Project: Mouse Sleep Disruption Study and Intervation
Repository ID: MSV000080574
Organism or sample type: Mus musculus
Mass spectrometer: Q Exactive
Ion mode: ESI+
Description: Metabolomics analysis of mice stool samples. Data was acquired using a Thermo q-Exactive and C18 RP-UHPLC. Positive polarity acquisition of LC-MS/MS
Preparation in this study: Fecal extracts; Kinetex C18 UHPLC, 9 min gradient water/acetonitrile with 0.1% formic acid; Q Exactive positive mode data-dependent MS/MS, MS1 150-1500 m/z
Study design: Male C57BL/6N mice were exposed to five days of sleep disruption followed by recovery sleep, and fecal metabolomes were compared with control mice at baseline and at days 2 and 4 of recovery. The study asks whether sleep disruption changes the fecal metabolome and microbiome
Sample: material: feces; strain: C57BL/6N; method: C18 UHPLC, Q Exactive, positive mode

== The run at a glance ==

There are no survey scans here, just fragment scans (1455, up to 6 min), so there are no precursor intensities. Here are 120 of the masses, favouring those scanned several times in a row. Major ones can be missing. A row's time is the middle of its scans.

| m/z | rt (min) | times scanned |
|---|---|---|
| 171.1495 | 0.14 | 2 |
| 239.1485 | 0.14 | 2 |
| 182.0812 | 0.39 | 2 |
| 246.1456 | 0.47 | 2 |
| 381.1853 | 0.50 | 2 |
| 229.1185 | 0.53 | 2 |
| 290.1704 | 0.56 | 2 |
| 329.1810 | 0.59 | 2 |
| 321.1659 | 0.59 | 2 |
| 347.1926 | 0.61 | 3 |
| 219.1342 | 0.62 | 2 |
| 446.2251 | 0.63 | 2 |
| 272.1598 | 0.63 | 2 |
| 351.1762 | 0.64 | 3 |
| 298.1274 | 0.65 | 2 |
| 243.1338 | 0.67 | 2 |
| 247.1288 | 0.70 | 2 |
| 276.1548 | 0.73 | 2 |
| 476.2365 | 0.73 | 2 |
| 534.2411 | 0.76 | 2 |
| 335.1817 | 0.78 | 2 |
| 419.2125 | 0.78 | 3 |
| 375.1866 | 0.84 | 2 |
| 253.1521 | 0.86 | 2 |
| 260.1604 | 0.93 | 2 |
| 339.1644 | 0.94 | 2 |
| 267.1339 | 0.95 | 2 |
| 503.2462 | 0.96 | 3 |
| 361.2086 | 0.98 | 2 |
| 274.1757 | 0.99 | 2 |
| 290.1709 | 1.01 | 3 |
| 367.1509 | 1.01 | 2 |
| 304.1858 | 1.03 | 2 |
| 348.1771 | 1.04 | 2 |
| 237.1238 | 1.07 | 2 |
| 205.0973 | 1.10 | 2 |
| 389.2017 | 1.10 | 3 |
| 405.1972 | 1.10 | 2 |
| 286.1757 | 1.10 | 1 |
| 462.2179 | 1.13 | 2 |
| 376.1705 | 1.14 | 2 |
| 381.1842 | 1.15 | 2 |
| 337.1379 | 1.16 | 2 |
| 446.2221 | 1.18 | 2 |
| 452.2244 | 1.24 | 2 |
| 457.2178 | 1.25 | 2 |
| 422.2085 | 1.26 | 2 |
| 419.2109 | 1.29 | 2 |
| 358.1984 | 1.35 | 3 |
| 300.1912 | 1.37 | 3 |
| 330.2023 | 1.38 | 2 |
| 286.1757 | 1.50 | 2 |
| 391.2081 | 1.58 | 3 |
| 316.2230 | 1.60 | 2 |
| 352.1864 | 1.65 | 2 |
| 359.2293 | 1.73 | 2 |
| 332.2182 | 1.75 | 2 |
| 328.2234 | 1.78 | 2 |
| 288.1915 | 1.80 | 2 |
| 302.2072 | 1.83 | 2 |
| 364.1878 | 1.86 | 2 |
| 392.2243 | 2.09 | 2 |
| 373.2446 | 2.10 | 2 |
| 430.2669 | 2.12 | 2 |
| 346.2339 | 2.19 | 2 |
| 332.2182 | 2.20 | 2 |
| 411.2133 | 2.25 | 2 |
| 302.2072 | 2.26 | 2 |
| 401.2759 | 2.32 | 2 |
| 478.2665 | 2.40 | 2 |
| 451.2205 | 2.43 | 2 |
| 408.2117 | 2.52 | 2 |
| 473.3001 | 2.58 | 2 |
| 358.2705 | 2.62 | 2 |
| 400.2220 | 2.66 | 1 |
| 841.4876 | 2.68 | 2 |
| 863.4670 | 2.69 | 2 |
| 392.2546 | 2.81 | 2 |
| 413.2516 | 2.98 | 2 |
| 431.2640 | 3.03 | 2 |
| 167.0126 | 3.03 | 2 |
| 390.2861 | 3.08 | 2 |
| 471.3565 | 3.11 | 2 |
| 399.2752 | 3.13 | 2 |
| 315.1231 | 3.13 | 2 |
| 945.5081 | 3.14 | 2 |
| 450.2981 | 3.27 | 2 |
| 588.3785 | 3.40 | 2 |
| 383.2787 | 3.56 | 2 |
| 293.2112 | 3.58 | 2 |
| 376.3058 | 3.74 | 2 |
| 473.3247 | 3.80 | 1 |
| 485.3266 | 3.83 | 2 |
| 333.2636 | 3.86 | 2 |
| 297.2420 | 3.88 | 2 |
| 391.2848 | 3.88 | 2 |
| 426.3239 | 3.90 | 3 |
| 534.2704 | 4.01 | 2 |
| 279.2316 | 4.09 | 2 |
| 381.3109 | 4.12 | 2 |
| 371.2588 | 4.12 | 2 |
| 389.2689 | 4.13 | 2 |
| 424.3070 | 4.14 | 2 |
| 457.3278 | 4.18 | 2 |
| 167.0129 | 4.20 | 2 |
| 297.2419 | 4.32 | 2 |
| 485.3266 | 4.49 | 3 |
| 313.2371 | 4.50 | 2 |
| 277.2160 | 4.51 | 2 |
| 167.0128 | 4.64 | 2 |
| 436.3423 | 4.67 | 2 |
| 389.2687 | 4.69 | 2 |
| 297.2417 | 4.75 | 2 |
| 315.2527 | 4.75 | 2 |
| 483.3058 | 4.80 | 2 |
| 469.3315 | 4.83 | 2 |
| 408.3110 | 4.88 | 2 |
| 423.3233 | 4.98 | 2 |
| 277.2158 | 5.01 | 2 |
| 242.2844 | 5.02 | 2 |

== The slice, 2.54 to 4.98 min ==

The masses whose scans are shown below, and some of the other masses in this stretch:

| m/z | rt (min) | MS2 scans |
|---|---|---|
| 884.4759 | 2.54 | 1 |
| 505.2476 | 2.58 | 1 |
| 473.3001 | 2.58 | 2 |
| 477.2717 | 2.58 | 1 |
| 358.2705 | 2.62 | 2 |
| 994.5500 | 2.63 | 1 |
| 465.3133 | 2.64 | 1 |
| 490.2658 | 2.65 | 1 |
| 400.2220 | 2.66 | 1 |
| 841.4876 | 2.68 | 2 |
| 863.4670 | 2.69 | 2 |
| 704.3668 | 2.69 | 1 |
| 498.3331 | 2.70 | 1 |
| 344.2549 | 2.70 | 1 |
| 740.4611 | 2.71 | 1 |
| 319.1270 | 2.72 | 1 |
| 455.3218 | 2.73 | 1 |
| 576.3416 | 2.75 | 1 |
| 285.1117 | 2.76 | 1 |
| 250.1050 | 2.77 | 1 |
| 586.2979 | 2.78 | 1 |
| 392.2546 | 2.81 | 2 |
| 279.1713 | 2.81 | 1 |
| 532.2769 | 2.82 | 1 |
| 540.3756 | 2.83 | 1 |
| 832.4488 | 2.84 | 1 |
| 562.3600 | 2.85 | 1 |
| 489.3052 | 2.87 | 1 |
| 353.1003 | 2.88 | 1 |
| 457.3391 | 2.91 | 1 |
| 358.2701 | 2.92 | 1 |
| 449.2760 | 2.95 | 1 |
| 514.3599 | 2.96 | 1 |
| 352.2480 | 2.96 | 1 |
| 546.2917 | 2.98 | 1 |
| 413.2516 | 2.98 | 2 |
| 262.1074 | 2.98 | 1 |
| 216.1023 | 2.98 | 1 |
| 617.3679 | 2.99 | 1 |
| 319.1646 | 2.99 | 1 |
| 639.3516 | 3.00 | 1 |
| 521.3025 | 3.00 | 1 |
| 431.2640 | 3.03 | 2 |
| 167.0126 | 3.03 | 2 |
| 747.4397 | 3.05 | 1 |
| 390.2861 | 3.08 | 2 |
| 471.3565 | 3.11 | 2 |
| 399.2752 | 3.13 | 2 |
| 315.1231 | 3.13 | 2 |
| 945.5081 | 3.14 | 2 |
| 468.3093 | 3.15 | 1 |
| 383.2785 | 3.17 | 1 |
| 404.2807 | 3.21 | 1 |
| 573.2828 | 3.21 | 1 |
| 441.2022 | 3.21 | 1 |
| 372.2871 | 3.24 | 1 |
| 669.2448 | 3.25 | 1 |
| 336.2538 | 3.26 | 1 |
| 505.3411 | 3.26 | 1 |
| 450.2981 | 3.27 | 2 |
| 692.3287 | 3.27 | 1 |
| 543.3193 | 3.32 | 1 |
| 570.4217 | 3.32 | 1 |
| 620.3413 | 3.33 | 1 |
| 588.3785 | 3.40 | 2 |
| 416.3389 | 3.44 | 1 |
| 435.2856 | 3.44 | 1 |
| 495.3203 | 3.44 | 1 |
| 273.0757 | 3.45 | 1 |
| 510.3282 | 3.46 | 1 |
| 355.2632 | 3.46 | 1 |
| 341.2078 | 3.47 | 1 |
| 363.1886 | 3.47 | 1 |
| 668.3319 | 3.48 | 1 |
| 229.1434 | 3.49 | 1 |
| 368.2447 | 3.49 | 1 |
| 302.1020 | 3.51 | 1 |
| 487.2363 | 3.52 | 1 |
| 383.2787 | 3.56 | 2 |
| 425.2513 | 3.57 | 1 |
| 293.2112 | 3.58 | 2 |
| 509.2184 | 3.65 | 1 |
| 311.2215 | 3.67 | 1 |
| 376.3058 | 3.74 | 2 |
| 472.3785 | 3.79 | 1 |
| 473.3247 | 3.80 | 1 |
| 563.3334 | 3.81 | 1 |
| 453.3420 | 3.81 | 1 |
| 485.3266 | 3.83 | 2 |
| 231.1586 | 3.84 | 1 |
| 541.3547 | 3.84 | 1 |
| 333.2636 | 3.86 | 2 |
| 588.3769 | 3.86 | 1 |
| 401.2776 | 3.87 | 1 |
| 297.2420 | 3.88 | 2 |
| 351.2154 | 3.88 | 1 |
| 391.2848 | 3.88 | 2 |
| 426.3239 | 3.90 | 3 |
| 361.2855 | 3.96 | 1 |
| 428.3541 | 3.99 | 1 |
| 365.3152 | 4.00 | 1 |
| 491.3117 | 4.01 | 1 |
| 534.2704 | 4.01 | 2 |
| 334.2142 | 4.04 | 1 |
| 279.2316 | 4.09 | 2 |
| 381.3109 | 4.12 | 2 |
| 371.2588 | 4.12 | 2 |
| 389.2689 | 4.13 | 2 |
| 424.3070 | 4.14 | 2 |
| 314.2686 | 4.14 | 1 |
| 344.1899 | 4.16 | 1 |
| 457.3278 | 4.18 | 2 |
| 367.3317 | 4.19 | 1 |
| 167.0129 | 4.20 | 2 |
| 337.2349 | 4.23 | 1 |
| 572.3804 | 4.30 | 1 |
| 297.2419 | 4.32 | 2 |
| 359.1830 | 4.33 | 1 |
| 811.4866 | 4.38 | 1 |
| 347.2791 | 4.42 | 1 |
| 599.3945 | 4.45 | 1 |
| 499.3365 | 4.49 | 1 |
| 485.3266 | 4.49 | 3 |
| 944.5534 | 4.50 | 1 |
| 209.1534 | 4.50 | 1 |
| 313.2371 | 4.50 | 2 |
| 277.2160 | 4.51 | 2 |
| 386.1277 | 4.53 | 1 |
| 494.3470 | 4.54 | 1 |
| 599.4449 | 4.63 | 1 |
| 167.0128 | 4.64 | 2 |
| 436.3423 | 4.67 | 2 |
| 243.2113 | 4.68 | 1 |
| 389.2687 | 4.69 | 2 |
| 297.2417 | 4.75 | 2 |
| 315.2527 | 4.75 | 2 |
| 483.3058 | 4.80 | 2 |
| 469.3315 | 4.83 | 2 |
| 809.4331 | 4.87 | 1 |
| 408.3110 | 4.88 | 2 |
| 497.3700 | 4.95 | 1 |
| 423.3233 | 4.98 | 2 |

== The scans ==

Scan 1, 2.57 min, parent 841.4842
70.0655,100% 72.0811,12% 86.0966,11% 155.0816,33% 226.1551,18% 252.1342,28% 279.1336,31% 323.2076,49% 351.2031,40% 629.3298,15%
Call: Likely formula C42H64N8O10 ([M+H]+, ion C42H65N8O10+). (p = 0.80).
Annotated peaks: 70.0655 C4H8N+; 72.0811 C4H10N+; 86.0966 C5H12N+; 155.0816 C7H11N2O2+; 226.1551 C11H20N3O2+; 252.1342 C12H18N3O3+; 279.1336 C14H19N2O4+

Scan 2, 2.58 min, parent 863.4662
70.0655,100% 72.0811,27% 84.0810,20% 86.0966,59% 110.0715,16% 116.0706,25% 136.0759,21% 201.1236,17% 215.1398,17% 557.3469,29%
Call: Elutes with scan 1, and the two masses fit one molecule, C42H64N8O10, as [M+H]+ there and [M+Na]+ here. So this ion is probably C42H64N8NaO10+.
Annotated peaks: 70.0655 C4H8N+; 72.0811 C4H10N+; 84.0810 C5H10N+; 86.0966 C5H12N+; 110.0715 C5H8N3+; 116.0706 C5H10NO2+; 136.0759 C8H10NO+; 201.1236 C9H17N2O3+

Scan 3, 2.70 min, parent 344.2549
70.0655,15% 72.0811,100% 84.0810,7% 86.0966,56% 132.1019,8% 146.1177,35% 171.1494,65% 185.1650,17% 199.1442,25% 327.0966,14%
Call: Likely formula C17H33N3O4 ([M+H]+, ion C17H34N3O4+). (p = 0.98).
Chance of each structure for C17H33N3O4 [M+H]+: CCC(C)C(NC(=O)C(NC(=O)C(N)C(C)C)C(C)C)C(=O)OC (in silico), p=10%; something else, p=90%
Annotated peaks: 70.0655 C4H8N+; 72.0811 C4H10N+; 84.0810 C5H10N+; 86.0966 C5H12N+; 132.1019 C6H14NO2+; 146.1177 C7H16NO2+ loss of C10H18N2O2; 171.1494 C9H19N2O+ loss of C8H15NO3; 185.1650 C10H21N2O+ loss of C7H13NO3; 199.1442 C10H19N2O2+ loss of C7H15NO2

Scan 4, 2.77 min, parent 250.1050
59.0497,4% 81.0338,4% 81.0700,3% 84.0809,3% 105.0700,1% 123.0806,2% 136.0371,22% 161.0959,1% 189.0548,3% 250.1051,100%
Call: Likely formula C11H17NO4 ([M+Na]+, ion C11H17NNaO4+). (p = 0.93).
Annotated peaks: 59.0497 C3H7O+ loss of C8H10NNaO3; 81.0338 C5H5O+ loss of C6H12NNaO3; 81.0700 C6H9+ loss of C5H8NNaO4; 84.0809 C5H10N+ loss of C6H7NaO4; 105.0700 C8H9+ loss of C3H8NNaO4; 123.0806 C8H11O+ loss of C3H6NNaO3; 136.0371 C5H7NNaO2+ loss of C6H10O2; 161.0959 C11H13O+; 250.1051 C11H17NNaO4+ precursor

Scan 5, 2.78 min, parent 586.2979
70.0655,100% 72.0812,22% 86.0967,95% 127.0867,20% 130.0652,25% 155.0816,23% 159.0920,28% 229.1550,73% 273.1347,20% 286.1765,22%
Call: Likely formula C28H39N7O7 ([M+H]+, ion C28H40N7O7+). (p = 0.99).
Annotated peaks: 70.0655 C4H8N+; 72.0812 C4H10N+; 86.0967 C5H12N+; 127.0867 C6H11N2O+; 130.0652 C9H8N+; 155.0816 C7H11N2O2+; 159.0920 C10H11N2+; 229.1550 C11H21N2O3+

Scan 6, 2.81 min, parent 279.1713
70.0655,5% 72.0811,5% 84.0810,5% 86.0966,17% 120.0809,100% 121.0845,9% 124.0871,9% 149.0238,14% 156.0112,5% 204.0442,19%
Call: Ion formula C15H23N2O3+; adduct and structure open. (p = 0.98).
Annotated peaks: 70.0655 C4H8N+; 72.0811 C4H10N+; 84.0810 C5H10N+ loss of C10H13NO3; 86.0966 C5H12N+ loss of C10H11NO3; 149.0238 C8H5O3+ loss of C7H18N2

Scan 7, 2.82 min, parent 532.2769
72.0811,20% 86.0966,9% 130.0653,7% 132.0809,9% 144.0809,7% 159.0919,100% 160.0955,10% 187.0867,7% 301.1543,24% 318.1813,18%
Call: Likely formula C26H37N5O7 ([M+H]+, ion C26H38N5O7+). (p = 0.92). Class: Polypeptides.
Chance of each structure for C26H37N5O7 [M+H]+: CCC(C)C(NC(=O)C(Cc1c[nH]c2ccccc12)NC(=O)C(CC(=O)O)NC(=O)C(N)C(C)C)C(=O)O (in silico), p=8%; CC(C)CC(NC(=O)C(Cc1c[nH]c2ccccc12)NC(=O)C(CC(=O)O)NC(=O)C(N)C(C)C)C(=O)O (in silico), p=4%; something else, p=88%
Annotated peaks: 72.0811 C4H10N+; 86.0966 C5H12N+; 130.0653 C9H8N+; 132.0809 C9H10N+; 144.0809 C10H10N+; 159.0919 C10H11N2+; 187.0867 C11H11N2O+; 301.1543 C17H21N2O3+; 318.1813 C17H24N3O3+

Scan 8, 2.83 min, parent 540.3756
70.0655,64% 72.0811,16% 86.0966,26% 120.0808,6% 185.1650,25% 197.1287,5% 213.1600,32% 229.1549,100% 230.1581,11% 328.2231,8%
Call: Likely formula C27H49N5O6 ([M+H]+, ion C27H50N5O6+). (p = 0.99).
Annotated peaks: 70.0655 C4H8N+; 72.0811 C4H10N+; 86.0966 C5H12N+; 185.1650 C10H21N2O+; 197.1287 C10H17N2O2+; 213.1600 C11H21N2O2+; 229.1549 C11H21N2O3+; 328.2231 C16H30N3O4+

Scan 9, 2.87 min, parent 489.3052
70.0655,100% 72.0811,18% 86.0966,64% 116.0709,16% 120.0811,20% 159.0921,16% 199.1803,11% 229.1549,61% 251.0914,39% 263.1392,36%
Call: Likely formula C26H40N4O5 ([M+H]+, ion C26H41N4O5+). (p = 0.95).
Annotated peaks: 70.0655 C4H8N+; 72.0811 C4H10N+; 86.0966 C5H12N+; 116.0709 C5H10NO2+; 159.0921 C10H11N2+; 199.1803 C11H23N2O+; 229.1549 C11H21N2O3+; 251.0914 C13H15O5+; 263.1392 C14H19N2O3+

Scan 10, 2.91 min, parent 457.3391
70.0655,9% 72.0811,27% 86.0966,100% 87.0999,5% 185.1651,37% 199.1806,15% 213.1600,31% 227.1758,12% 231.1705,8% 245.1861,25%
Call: Likely formula C23H44N4O5 ([M+H]+, ion C23H45N4O5+). (p = 1.00).
Annotated peaks: 70.0655 C4H8N+; 72.0811 C4H10N+; 86.0966 C5H12N+; 185.1651 C10H21N2O+; 199.1806 C11H23N2O+; 213.1600 C11H21N2O2+; 227.1758 C12H23N2O2+; 231.1705 C11H23N2O3+; 245.1861 C12H25N2O3+

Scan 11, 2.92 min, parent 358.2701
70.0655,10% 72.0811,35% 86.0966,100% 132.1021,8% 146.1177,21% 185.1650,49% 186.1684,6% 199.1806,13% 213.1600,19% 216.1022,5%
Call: Likely formula C18H35N3O4 ([M+H]+, ion C18H36N3O4+). (p = 0.96).
Annotated peaks: 70.0655 C4H8N+; 72.0811 C4H10N+; 86.0966 C5H12N+; 132.1021 C6H14NO2+; 146.1177 C7H16NO2+; 185.1650 C10H21N2O+ loss of C8H15NO3; 199.1806 C11H23N2O+ loss of C7H13NO3; 213.1600 C11H21N2O2+ loss of C7H15NO2

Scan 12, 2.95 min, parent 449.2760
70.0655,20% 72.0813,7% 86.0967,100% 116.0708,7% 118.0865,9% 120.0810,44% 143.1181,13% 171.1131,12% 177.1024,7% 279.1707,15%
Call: Likely formula C23H36N4O5 ([M+H]+, ion C23H37N4O5+). (p = 0.97).
Annotated peaks: 70.0655 C4H8N+; 72.0813 C4H10N+; 86.0967 C5H12N+; 116.0708 C5H10NO2+; 118.0865 C5H12NO2+; 143.1181 C7H15N2O+; 171.1131 C8H15N2O2+; 177.1024 C10H13N2O+; 279.1707 C15H23N2O3+ loss of C8H14N2O2

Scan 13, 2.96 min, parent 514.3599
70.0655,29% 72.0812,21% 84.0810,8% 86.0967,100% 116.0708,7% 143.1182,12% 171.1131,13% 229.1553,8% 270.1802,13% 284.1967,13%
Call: Likely formula C25H47N5O6 ([M+H]+, ion C25H48N5O6+). (p = 0.96).
Annotated peaks: 70.0655 C4H8N+; 72.0812 C4H10N+; 84.0810 C5H10N+; 86.0967 C5H12N+; 116.0708 C5H10NO2+; 143.1182 C7H15N2O+; 171.1131 C8H15N2O2+; 229.1553 C11H21N2O3+; 270.1802 C13H24N3O3+; 284.1967 C14H26N3O3+

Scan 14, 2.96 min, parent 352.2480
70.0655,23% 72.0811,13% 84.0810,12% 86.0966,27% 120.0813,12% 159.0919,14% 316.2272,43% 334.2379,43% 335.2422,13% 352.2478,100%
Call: Ion formula C20H34NO4+; adduct and structure open. (p = 1.00).
Annotated peaks: 70.0655 C4H8N+; 72.0811 C4H10N+; 84.0810 C5H10N+; 86.0966 C5H12N+; 316.2272 C20H30NO2+ loss of 2 H2O; 334.2379 C20H32NO3+ loss of H2O; 352.2478 C20H34NO4+ precursor

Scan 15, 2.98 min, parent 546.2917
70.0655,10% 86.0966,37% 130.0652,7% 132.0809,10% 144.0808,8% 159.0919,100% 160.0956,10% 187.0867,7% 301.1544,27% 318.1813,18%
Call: Likely formula C27H39N5O7 ([M+H]+, ion C27H40N5O7+). (p = 0.99). Class: Polypeptides.
Annotated peaks: 70.0655 C4H8N+; 86.0966 C5H12N+; 130.0652 C9H8N+; 132.0809 C9H10N+; 144.0808 C10H10N+; 159.0919 C10H11N2+; 187.0867 C11H11N2O+; 301.1544 C17H21N2O3+; 318.1813 C17H24N3O3+

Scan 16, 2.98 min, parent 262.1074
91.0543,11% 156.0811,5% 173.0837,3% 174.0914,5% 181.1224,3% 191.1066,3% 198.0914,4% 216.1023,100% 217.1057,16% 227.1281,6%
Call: Likely formula C14H15NO4 ([M+H]+, ion C14H16NO4+). (p = 0.97).
Annotated peaks: 91.0543 C7H7+ loss of C7H9NO4; 156.0811 C11H10N+ loss of C3H6O4; 174.0914 C11H12NO+ loss of C3H4O3; 216.1023 C13H14NO2+ loss of CH2O2

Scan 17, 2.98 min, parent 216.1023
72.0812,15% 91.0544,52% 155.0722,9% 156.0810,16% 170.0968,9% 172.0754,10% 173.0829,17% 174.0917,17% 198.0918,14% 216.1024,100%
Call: Ion formula C13H14NO2+; adduct and structure open. (p = 0.99).
Annotated peaks: 91.0544 C7H7+ loss of C6H7NO2; 155.0722 C11H9N+•; 156.0810 C11H10N+ loss of C2H4O2; 170.0968 C12H12N+ loss of CH2O2; 172.0754 C11H10NO+ loss of C2H4O; 173.0829 C11H11NO+•; 174.0917 C11H12NO+ loss of C2H2O; 198.0918 C13H12NO+ loss of H2O; 216.1024 C13H14NO2+ precursor

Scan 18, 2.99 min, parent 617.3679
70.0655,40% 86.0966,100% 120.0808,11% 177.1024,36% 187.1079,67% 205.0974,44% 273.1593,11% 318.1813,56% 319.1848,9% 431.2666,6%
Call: Likely formula C31H48N6O7 ([M+H]+, ion C31H49N6O7+). (p = 0.96).
Annotated peaks: 70.0655 C4H8N+; 86.0966 C5H12N+; 177.1024 C10H13N2O+; 187.1079 C8H15N2O3+; 205.0974 C11H13N2O2+; 273.1593 C16H21N2O2+; 318.1813 C17H24N3O3+; 431.2666 C23H35N4O4+ loss of C8H14N2O3

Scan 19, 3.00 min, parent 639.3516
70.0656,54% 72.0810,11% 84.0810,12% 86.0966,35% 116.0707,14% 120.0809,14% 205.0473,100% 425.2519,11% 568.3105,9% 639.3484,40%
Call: Comes out with scan 18, and together they fit one molecule, C31H48N6O7, as [M+H]+ there and [M+Na]+ here. That would make the ion C31H48N6NaO7+.
Annotated peaks: 70.0656 C4H8N+; 72.0810 C4H10N+; 84.0810 C5H10N+; 86.0966 C5H12N+; 116.0707 C5H10NO2+; 639.3484 C31H48N6NaO7+ precursor

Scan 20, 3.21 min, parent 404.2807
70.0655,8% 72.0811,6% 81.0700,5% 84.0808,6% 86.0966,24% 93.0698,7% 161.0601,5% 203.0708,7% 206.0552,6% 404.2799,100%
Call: Level 4: C24H37NO4 | [M+H]+.
Annotated peaks: 70.0655 C4H8N+; 72.0811 C4H10N+; 81.0700 C6H9+; 84.0808 C5H10N+; 86.0966 C5H12N+; 93.0698 C7H9+; 161.0601 C10H9O2+; 203.0708 C12H11O3+; 404.2799 C24H38NO4+ precursor

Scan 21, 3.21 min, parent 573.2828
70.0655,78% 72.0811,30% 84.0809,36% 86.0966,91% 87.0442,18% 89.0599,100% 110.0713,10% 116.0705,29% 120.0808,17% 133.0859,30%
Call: Fragments with one fitting formula: 116.0705 C5H10NO2+, 110.0713 C5H8N3+, 89.0599 C4H9O2+, 87.0442 C4H7O2+, 86.0966 C5H12N+, 84.0809 C5H10N+, 72.0811 C4H10N+, 70.0655 C4H8N+. No confident formula. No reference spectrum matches.

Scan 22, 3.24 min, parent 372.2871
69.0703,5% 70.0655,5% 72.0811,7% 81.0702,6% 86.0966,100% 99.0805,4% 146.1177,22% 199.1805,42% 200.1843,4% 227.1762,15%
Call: Likely formula C19H37N3O4 ([M+H]+, ion C19H38N3O4+). (p = 0.99).
Annotated peaks: 69.0703 C5H9+; 70.0655 C4H8N+; 72.0811 C4H10N+; 81.0702 C6H9+; 86.0966 C5H12N+; 99.0805 C6H11O+; 146.1177 C7H16NO2+; 199.1805 C11H23N2O+ loss of C8H15NO3; 227.1762 C12H23N2O2+ loss of C7H15NO2

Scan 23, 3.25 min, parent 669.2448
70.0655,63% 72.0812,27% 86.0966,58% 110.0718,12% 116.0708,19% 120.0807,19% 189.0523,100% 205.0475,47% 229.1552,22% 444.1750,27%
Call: Fragments with one fitting formula: 116.0708 C5H10NO2+, 86.0966 C5H12N+, 72.0812 C4H10N+, 70.0655 C4H8N+. No confident formula. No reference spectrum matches.

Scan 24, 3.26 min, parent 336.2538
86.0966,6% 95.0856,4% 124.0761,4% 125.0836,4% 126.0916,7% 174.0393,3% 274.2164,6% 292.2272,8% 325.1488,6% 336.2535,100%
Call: Ion formula C20H34NO3+; adduct and structure open. (p = 0.96).
Annotated peaks: 86.0966 C5H12N+; 95.0856 C7H11+; 124.0761 C7H10NO+; 126.0916 C7H12NO+; 274.2164 C18H28NO+ loss of C2H6O2; 292.2272 C18H30NO2+ loss of C2H4O; 336.2535 C20H34NO3+ precursor

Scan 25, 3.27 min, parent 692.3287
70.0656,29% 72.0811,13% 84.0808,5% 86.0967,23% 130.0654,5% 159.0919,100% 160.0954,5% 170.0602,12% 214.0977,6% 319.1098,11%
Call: Fragments with one fitting formula: 159.0919 C10H11N2+, 130.0654 C9H8N+, 86.0967 C5H12N+, 84.0808 C5H10N+, 72.0811 C4H10N+, 70.0656 C4H8N+. No confident formula. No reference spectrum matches.

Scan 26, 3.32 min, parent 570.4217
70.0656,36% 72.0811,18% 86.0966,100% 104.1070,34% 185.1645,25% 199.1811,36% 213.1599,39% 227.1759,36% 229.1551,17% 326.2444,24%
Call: Likely formula C29H55N5O6 ([M+H]+, ion C29H56N5O6+). (p = 0.96).
Annotated peaks: 70.0656 C4H8N+; 72.0811 C4H10N+; 86.0966 C5H12N+; 104.1070 C5H14NO+; 185.1645 C10H21N2O+; 199.1811 C11H23N2O+; 213.1599 C11H21N2O2+; 227.1759 C12H23N2O2+; 229.1551 C11H21N2O3+; 326.2444 C17H32N3O3+

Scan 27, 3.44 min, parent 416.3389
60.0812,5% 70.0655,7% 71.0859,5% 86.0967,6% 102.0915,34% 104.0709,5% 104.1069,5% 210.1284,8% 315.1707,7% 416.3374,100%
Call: Best ion formula, uncertain: C23H46NO5+. A better scan would help confirm this. (p = 0.61).
Annotated peaks: 60.0812 C3H10N+; 70.0655 C4H8N+; 71.0859 C5H11+; 86.0967 C5H12N+; 102.0915 C5H12NO+; 104.0709 C4H10NO2+; 104.1069 C5H14NO+; 416.3374 C23H46NO5+ precursor

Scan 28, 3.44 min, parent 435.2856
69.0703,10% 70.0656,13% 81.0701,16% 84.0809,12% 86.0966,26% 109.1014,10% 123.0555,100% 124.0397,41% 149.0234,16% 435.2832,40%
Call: Best ion formula, uncertain: C24H39N2O5+. A better scan would help confirm this. (p = 0.70).
Annotated peaks: 69.0703 C5H9+; 70.0656 C4H8N+; 81.0701 C6H9+; 84.0809 C5H10N+; 86.0966 C5H12N+; 109.1014 C8H13+; 123.0555 C6H7N2O+; 124.0397 C6H6NO2+; 149.0234 C8H5O3+; 435.2832 C24H39N2O5+ precursor

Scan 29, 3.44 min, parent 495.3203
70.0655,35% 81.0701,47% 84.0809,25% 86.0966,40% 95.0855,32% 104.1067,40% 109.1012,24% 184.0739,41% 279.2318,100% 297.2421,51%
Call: Fragments with one fitting formula: 109.1012 C8H13+, 104.1067 C5H14NO+, 95.0855 C7H11+, 86.0966 C5H12N+, 84.0809 C5H10N+, 81.0701 C6H9+, 70.0655 C4H8N+. No confident formula. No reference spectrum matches.

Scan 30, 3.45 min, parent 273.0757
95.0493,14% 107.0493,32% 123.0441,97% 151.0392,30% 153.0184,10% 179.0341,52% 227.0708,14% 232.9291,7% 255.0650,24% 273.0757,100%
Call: [M+H]+ of C15H12O5; best candidate, uncertain: BIDD:ER0071, O=C1c2c(O)cc(O)cc2OCC1c1ccc(O)cc1. (p = 0.52). Class: Isoflavonoids.
Chance of each structure for C15H12O5 [M+H]+: BIDD:ER0071, O=C1c2c(O)cc(O)cc2OCC1c1ccc(O)cc1, p=52%; 6-Hydroxydihydrodaidzein, O=C1c2cc(O)c(O)cc2OCC1c1ccc(O)cc1, p=18%; 8-Hydroxydihydrodaidzein, O=C1c2ccc(O)c(O)c2OCC1c1ccc(O)cc1, p=5%; 7,8-dihydroxy-3-(4-hydroxyphenyl)-3,4-dihydrochromen-2-one, O=C1Oc2c(ccc(O)c2O)CC1c1ccc(O)cc1, p=4%; something else, p=21%
Annotated peaks: 95.0493 C6H7O+ loss of C9H6O4; 107.0493 C7H7O+ loss of C8H6O4; 123.0441 C7H7O2+ loss of C8H6O3; 151.0392 C8H7O3+ loss of C7H6O2; 153.0184 C7H5O4+ loss of C8H8O; 179.0341 C9H7O4+ loss of C6H6O; 227.0708 C14H11O3+ loss of CH2O2; 255.0650 C15H11O4+ loss of H2O; 273.0757 C15H13O5+ precursor

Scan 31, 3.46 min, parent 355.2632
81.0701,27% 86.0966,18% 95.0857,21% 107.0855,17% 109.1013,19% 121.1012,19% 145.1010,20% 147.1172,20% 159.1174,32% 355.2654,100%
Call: Fragments with one fitting formula: 159.1174 C12H15+, 147.1172 C11H15+, 145.1010 C11H13+, 121.1012 C9H13+, 109.1013 C8H13+, 107.0855 C8H11+, 95.0857 C7H11+, 86.0966 C5H12N+, 81.0701 C6H9+. No confident formula. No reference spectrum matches.

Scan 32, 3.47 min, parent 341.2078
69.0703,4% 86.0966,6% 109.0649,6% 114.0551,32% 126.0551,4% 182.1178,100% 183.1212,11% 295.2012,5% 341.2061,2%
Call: Best ion formula, uncertain: C20H30NaO3+. This ion alone may not settle the call. Some main peaks are unassigned, so the spectrum may be mixed.

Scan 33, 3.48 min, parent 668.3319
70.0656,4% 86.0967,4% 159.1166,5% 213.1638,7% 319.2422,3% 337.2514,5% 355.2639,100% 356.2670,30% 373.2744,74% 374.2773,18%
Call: Likely formula C30H50O13S ([M+NH4]+, ion C30H54NO13S+). (p = 0.96).
Annotated peaks: 159.1166 C12H15+; 213.1638 C16H21+; 337.2514 C24H33O+; 355.2639 C24H35O2+; 373.2744 C24H37O3+

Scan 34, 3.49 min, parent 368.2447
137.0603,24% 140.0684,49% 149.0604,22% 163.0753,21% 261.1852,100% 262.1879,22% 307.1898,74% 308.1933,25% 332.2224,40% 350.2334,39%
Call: Neutral losses: H2O to 350.2334, 2 H2O to 332.2224. No confident formula. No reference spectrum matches.

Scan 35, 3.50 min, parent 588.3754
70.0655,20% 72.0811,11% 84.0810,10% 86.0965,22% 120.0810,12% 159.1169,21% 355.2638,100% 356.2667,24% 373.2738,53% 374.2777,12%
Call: Ion formula C30H54NO10+; adduct and structure open. A better scan would help confirm this. Some main peaks are unassigned, so the spectrum may be mixed.

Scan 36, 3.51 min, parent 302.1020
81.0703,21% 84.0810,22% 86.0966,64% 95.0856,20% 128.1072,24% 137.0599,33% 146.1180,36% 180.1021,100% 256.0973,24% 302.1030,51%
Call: Level 4: C16H15NO5 | [M+H]+.
Annotated peaks: 81.0703 C6H9+; 84.0810 C5H10N+; 95.0856 C7H11+; 137.0599 C8H9O2+ loss of C8H7NO3; 256.0973 C15H14NO3+ loss of CH2O2; 302.1030 C16H16NO5+ precursor

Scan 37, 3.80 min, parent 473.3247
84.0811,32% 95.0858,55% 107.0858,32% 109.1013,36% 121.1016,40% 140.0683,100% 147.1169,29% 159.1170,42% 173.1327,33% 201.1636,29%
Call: Fragments with one fitting formula: 173.1327 C13H17+, 159.1170 C12H15+, 147.1169 C11H15+, 121.1016 C9H13+, 109.1013 C8H13+, 107.0858 C8H11+, 95.0858 C7H11+, 84.0811 C5H10N+. No confident formula. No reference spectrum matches.

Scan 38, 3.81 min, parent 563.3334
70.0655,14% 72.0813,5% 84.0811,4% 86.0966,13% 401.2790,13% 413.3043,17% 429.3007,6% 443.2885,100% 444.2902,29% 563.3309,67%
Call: Neutral losses: C6H10O5 to 401.2790. Fragments with one fitting formula: 86.0966 C5H12N+, 72.0813 C4H10N+, 70.0655 C4H8N+. No confident formula. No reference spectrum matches.

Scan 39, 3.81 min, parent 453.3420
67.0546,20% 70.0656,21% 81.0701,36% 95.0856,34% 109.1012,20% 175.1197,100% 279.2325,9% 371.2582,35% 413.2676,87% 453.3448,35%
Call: Fragments with one fitting formula: 109.1012 C8H13+, 95.0856 C7H11+, 81.0701 C6H9+, 70.0656 C4H8N+, 67.0546 C5H7+. No confident formula. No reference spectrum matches.

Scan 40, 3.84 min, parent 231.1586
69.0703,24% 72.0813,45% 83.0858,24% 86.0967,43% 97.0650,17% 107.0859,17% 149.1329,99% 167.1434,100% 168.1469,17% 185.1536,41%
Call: Neutral losses: CH2O2 to 185.1536, CH2O2 + H2O to 167.1434. Fragments with one fitting formula: 167.1434 C11H19O+, 97.0650 C6H9O+, 86.0967 C5H12N+, 83.0858 C6H11+, 72.0813 C4H10N+, 69.0703 C5H9+. No confident formula. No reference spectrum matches.

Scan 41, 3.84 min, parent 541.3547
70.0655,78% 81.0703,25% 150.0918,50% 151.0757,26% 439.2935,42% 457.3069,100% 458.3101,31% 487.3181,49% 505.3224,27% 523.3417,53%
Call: Fragments with one fitting formula: 150.0918 C9H12NO+, 81.0703 C6H9+, 70.0655 C4H8N+. No confident formula. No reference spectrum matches.

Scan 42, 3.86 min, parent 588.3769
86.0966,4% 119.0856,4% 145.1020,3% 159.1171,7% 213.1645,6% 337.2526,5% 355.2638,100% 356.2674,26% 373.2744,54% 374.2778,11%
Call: Best ion formula, uncertain: C30H54NO10+. A better scan would help confirm this. Some main peaks are unassigned, so the spectrum may be mixed.

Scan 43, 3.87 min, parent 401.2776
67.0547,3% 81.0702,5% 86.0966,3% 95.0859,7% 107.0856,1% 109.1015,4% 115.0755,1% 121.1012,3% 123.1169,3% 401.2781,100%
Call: Best ion formula, uncertain: C22H38N2NaO3+. This ion alone may not settle the call. (p = 0.79).
Annotated peaks: 67.0547 C5H7+; 81.0702 C6H9+; 86.0966 C5H12N+; 95.0859 C7H11+; 107.0856 C8H11+; 109.1015 C8H13+; 115.0755 C6H11O2+; 121.1012 C9H13+; 123.1169 C9H15+; 401.2781 C22H38N2NaO3+ precursor

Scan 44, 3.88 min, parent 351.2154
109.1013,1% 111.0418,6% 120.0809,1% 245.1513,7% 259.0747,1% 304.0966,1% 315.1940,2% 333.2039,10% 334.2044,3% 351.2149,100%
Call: Neutral losses: H2O to 333.2039, 2 H2O to 315.1940. Fragments with one fitting formula: 109.1013 C8H13+. No confident formula. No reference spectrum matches.

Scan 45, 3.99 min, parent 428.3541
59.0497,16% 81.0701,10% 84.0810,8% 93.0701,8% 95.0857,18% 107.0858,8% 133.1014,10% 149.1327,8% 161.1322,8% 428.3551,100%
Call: Best ion formula, uncertain: C28H46NO2+. (p = 0.80).
Annotated peaks: 59.0497 C3H7O+; 81.0701 C6H9+; 84.0810 C5H10N+; 93.0701 C7H9+; 95.0857 C7H11+; 107.0858 C8H11+; 133.1014 C10H13+; 149.1327 C11H17+; 161.1322 C12H17+; 428.3551 C28H46NO2+ precursor

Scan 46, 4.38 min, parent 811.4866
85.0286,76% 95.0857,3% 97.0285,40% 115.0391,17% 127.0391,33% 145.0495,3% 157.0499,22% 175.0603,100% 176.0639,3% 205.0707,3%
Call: Best ion formula, uncertain: C43H71O14+. (p = 0.79).
Annotated peaks: 85.0286 C4H5O2+; 97.0285 C5H5O2+; 115.0391 C5H7O3+; 127.0391 C6H7O3+; 157.0499 C7H9O4+; 175.0603 C7H11O5+

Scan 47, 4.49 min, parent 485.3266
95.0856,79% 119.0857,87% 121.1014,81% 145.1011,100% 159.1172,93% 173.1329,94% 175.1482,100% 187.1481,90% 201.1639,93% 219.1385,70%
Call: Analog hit: ilexgeninA | CC1CCC2(C(=O)O)CCC3(C)C(=CCC4C5(C)CCC(O)C(C)(C(=O)O)C5CCC43C)C2C1(C)O | [M+H]+ | delta -18.0106 | -H2O. That gives C30H45O5+. Suggests water lost: an anhydro form, or an in-source dehydration ion of the same compound. The scaffold is a hypothesis.
Annotated peaks: 95.0856 C7H11+; 119.0857 C9H11+; 121.1014 C9H13+; 145.1011 C11H13+; 159.1172 C12H15+; 173.1329 C13H17+; 175.1482 C13H19+; 187.1481 C14H19+; 201.1639 C15H21+; 219.1385 C14H19O2+

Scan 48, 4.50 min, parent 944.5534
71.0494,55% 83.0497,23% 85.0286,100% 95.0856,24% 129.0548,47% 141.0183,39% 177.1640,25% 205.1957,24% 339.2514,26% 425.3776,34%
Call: Tentatively CC1OC(OC2C(OC3C(OC4CCC5(C)C(CCC6(C)C5CC=C5C7CC(C)(C)CC(O)C7(C)CCC56C)C4(C)C)OC(C(=O)O)C(O)C3O)OC(CO)C(O)C2O)C(O)C(O)C1O or a related isomer (C48H78O17, [M+NH4]+). (p = 0.65). Class: Organooxygen compounds.
Annotated peaks: 71.0494 C4H7O+; 83.0497 C5H7O+; 85.0286 C4H5O2+; 95.0856 C7H11+; 129.0548 C6H9O3+; 141.0183 C6H5O4+; 177.1640 C13H21+; 205.1957 C15H25+; 339.2514 C20H35O4+; 425.3776 C30H49O+

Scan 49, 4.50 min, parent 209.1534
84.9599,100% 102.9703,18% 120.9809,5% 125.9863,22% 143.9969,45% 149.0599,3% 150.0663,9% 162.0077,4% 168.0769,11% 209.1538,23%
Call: Best ion formula, uncertain: C13H21O2+. This ion alone may not settle the call. Some main peaks are unassigned, so the spectrum may be mixed.

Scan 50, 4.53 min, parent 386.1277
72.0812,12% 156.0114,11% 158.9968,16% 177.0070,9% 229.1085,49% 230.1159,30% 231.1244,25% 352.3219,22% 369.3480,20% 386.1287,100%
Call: Best ion formula, uncertain: C18H20N5O3S+. (p = 0.59).
Annotated peaks: 72.0812 C4H10N+; 156.0114 C6H6NO2S+; 229.1085 C12H13N4O+ loss of C6H7NO2S; 230.1159 C12H14N4O+•; 231.1244 C12H15N4O+ loss of C6H5NO2S; 386.1287 C18H20N5O3S+ precursor

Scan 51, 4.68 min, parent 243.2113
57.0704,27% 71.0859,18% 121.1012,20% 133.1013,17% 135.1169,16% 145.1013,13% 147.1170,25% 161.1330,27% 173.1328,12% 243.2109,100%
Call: Fragments with one fitting formula: 173.1328 C13H17+, 161.1330 C12H17+, 147.1170 C11H15+, 145.1013 C11H13+, 135.1169 C10H15+, 133.1013 C10H13+, 121.1012 C9H13+, 71.0859 C5H11+, 57.0704 C4H9+. No confident formula. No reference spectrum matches.

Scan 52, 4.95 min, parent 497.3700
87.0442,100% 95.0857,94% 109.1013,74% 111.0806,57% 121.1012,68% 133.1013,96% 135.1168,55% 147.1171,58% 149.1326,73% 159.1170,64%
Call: Fragments with one fitting formula: 159.1170 C12H15+, 149.1326 C11H17+, 147.1171 C11H15+, 135.1168 C10H15+, 133.1013 C10H13+, 121.1012 C9H13+, 109.1013 C8H13+, 95.0857 C7H11+, 87.0442 C4H7O2+. Ranked ion formulas (unconfirmed): C26H49N4O5+ 0.13. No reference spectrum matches.

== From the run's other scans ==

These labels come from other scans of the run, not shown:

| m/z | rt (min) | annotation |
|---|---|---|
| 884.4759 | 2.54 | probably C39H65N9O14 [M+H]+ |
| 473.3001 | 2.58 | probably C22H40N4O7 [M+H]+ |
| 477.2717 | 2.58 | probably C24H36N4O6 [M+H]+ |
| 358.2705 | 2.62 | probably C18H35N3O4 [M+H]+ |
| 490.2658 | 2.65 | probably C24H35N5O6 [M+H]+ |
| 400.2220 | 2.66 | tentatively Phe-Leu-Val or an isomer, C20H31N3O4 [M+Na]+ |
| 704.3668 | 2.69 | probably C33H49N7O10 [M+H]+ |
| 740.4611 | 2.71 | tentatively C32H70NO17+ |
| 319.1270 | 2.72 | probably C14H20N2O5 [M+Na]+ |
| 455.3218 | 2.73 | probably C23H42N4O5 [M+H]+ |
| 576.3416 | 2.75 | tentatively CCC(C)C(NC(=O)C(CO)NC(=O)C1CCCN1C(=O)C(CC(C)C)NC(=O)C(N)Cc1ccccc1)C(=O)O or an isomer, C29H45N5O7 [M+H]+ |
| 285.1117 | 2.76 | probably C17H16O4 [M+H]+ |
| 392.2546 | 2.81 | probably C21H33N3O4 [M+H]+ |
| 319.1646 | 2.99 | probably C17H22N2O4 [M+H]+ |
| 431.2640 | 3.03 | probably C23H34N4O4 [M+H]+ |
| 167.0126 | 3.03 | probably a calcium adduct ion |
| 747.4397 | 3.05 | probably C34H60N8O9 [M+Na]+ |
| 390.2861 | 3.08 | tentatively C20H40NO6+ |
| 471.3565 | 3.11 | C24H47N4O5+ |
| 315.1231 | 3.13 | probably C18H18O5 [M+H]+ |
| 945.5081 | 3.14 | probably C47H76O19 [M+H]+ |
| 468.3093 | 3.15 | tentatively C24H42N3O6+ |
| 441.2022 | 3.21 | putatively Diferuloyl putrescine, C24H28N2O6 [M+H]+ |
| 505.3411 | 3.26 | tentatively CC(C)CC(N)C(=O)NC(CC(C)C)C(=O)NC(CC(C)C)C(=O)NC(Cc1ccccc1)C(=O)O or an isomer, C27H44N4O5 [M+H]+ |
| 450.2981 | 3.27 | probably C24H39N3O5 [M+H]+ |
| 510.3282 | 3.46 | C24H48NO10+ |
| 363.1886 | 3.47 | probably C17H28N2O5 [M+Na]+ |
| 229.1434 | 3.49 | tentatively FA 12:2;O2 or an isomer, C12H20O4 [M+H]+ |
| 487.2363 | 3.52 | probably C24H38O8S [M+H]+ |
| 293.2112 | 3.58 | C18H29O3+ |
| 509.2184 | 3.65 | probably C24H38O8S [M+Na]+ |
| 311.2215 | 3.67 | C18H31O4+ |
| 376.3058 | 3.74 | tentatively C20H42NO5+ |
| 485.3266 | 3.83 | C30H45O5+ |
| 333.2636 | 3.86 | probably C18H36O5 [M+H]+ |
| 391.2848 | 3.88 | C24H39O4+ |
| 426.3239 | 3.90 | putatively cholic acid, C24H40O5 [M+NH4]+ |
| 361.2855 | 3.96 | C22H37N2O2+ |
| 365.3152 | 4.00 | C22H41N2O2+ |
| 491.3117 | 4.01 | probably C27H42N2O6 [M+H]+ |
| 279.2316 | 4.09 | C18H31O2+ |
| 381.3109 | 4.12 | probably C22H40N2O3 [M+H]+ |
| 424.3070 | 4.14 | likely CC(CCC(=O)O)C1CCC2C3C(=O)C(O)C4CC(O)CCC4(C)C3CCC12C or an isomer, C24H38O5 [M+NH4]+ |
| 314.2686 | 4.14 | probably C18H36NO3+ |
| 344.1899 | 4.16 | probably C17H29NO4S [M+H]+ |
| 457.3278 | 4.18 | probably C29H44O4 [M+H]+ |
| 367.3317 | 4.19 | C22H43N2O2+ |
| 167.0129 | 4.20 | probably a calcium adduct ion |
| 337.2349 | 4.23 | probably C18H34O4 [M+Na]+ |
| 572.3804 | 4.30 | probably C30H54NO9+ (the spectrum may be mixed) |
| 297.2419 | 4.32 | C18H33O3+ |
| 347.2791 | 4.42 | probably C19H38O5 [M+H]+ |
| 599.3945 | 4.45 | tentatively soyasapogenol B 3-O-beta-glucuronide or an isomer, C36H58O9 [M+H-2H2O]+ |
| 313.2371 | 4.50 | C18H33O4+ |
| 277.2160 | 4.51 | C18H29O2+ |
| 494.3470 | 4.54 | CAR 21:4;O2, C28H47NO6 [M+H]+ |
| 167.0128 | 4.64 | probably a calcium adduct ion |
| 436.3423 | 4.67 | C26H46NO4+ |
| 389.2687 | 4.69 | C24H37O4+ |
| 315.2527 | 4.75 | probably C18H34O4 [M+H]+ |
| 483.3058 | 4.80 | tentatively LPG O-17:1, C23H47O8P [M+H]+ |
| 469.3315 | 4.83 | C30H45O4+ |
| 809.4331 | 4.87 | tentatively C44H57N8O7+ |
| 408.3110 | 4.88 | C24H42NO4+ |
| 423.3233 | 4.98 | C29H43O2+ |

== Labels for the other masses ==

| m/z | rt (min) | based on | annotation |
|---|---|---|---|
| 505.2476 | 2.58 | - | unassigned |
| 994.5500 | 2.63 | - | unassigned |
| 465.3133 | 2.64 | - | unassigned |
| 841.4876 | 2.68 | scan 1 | probably C42H64N8O10 [M+H]+ |
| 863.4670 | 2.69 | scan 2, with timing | probably [M+Na]+ of the molecule that gives 841.4876 (C42H64N8O10) |
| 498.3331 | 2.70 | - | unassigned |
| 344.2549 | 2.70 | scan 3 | probably C17H33N3O4 [M+H]+ |
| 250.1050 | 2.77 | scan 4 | probably C11H17NO4 [M+Na]+ |
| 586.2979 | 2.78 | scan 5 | probably C28H39N7O7 [M+H]+ |
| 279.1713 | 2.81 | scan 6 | C15H23N2O3+ |
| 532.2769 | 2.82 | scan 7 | probably C26H37N5O7 [M+H]+ |
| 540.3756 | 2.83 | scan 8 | probably C27H49N5O6 [M+H]+ |
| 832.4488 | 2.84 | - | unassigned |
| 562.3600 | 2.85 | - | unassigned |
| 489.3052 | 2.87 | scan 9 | probably C26H40N4O5 [M+H]+ |
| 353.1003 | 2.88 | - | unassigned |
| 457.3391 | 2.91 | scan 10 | probably C23H44N4O5 [M+H]+ |
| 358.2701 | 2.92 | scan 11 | probably C18H35N3O4 [M+H]+ |
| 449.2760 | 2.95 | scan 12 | probably C23H36N4O5 [M+H]+ |
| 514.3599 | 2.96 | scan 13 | probably C25H47N5O6 [M+H]+ |
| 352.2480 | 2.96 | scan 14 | C20H34NO4+ |
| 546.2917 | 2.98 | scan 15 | probably C27H39N5O7 [M+H]+ |
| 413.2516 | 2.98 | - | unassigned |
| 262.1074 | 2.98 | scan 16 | probably C14H15NO4 [M+H]+ |
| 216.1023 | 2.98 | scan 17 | C13H14NO2+ |
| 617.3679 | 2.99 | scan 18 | probably C31H48N6O7 [M+H]+ |
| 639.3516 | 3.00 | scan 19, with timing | probably [M+Na]+ of the molecule that gives 617.3679 (C31H48N6O7) |
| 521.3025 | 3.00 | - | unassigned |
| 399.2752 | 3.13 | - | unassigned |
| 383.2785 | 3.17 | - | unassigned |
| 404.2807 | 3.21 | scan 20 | probably C24H37NO4 [M+H]+ |
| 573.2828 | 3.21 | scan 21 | unassigned |
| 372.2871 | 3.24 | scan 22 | probably C19H37N3O4 [M+H]+ |
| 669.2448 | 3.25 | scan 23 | unassigned |
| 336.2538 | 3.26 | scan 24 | C20H34NO3+ |
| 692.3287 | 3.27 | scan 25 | unassigned |
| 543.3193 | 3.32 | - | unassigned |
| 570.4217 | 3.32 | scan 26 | probably C29H55N5O6 [M+H]+ |
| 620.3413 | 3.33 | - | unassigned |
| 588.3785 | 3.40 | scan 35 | probably C30H54NO10+ (the spectrum may be mixed) |
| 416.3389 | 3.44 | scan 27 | tentatively C23H46NO5+ |
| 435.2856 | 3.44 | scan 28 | tentatively C24H39N2O5+ |
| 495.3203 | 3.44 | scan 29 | unassigned |
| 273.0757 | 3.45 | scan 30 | tentatively BIDD:ER0071, C15H12O5 [M+H]+ |
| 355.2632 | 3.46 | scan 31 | unassigned |
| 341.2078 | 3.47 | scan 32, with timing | tentatively C20H30NaO3+ (the spectrum may be mixed), though it may just be [M+H]+ of the molecule that gives 363.1886 (C17H28N2O5) |
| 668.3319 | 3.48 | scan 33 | probably C30H50O13S [M+NH4]+ |
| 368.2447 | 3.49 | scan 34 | unassigned |
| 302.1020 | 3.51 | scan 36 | probably C16H15NO5 [M+H]+ |
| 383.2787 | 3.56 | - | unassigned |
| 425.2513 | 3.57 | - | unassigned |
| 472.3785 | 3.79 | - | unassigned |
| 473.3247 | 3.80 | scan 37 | unassigned |
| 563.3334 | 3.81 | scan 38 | unassigned |
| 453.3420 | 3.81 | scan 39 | unassigned |
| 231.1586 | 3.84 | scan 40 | unassigned |
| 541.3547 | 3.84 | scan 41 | unassigned |
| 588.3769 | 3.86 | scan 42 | tentatively C30H54NO10+ (the spectrum may be mixed) |
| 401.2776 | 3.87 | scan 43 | tentatively C22H38N2NaO3+ |
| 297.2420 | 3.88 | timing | probably [M+H-2H2O]+ of the molecule that gives 333.2636 (C18H36O5) |
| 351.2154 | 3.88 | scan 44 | unassigned |
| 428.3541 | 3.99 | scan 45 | tentatively C28H46NO2+ |
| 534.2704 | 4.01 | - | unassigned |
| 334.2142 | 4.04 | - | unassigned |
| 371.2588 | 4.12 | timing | probably [M+H-2H2O]+ of the molecule that gives 424.3070 (C24H38O5) |
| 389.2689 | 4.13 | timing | probably [M+H-H2O]+ of the molecule that gives 424.3070 (C24H38O5) |
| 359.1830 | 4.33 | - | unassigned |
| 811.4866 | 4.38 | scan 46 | tentatively C43H71O14+ |
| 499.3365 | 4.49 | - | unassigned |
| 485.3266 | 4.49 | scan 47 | C30H45O5+ |
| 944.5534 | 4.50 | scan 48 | tentatively CC1OC(OC2C(OC3C(OC4CCC5(C)C(CCC6(C)C5CC=C5C7CC(C)(C)CC(O)C7(C)CCC56C)C4(C)C)OC(C(=O)O)C(O)C3O)OC(CO)C(O)C2O)C(O)C(O)C1O or an isomer, C48H78O17 [M+NH4]+ |
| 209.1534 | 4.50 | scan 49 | tentatively C13H21O2+ (the spectrum may be mixed) |
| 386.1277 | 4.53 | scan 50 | tentatively C18H20N5O3S+ |
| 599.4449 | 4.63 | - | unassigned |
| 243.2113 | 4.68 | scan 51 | unassigned |
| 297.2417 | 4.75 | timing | probably [M+H-H2O]+ of the molecule that gives 315.2527 (C18H34O4) |
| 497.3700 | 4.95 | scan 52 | unassigned |

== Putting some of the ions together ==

- At 2.68 min, 2 masses probably come from one molecule, C42H64N8O10: 841.4876 [M+H]+ and 863.4670 [M+Na]+.
- At 2.99 min, 2 masses probably come from one molecule, C31H48N6O7: 617.3679 [M+H]+ and 639.3516 [M+Na]+.
- At 3.86 min, 2 masses probably come from one molecule, C18H36O5: 333.2636 [M+H]+ and 297.2420 [M+H-2H2O]+.
- At 4.14 min, 3 masses probably come from one molecule, likely CC(CCC(=O)O)C1CCC2C3C(=O)C(O)C4CC(O)CCC4(C)C3CCC12C or an isomer (C24H38O5): 424.3070 [M+NH4]+, 389.2689 [M+H-H2O]+ and 371.2588 [M+H-2H2O]+.
- At 4.75 min, 2 masses probably come from one molecule, C18H34O4: 315.2527 [M+H]+ and 297.2417 [M+H-H2O]+.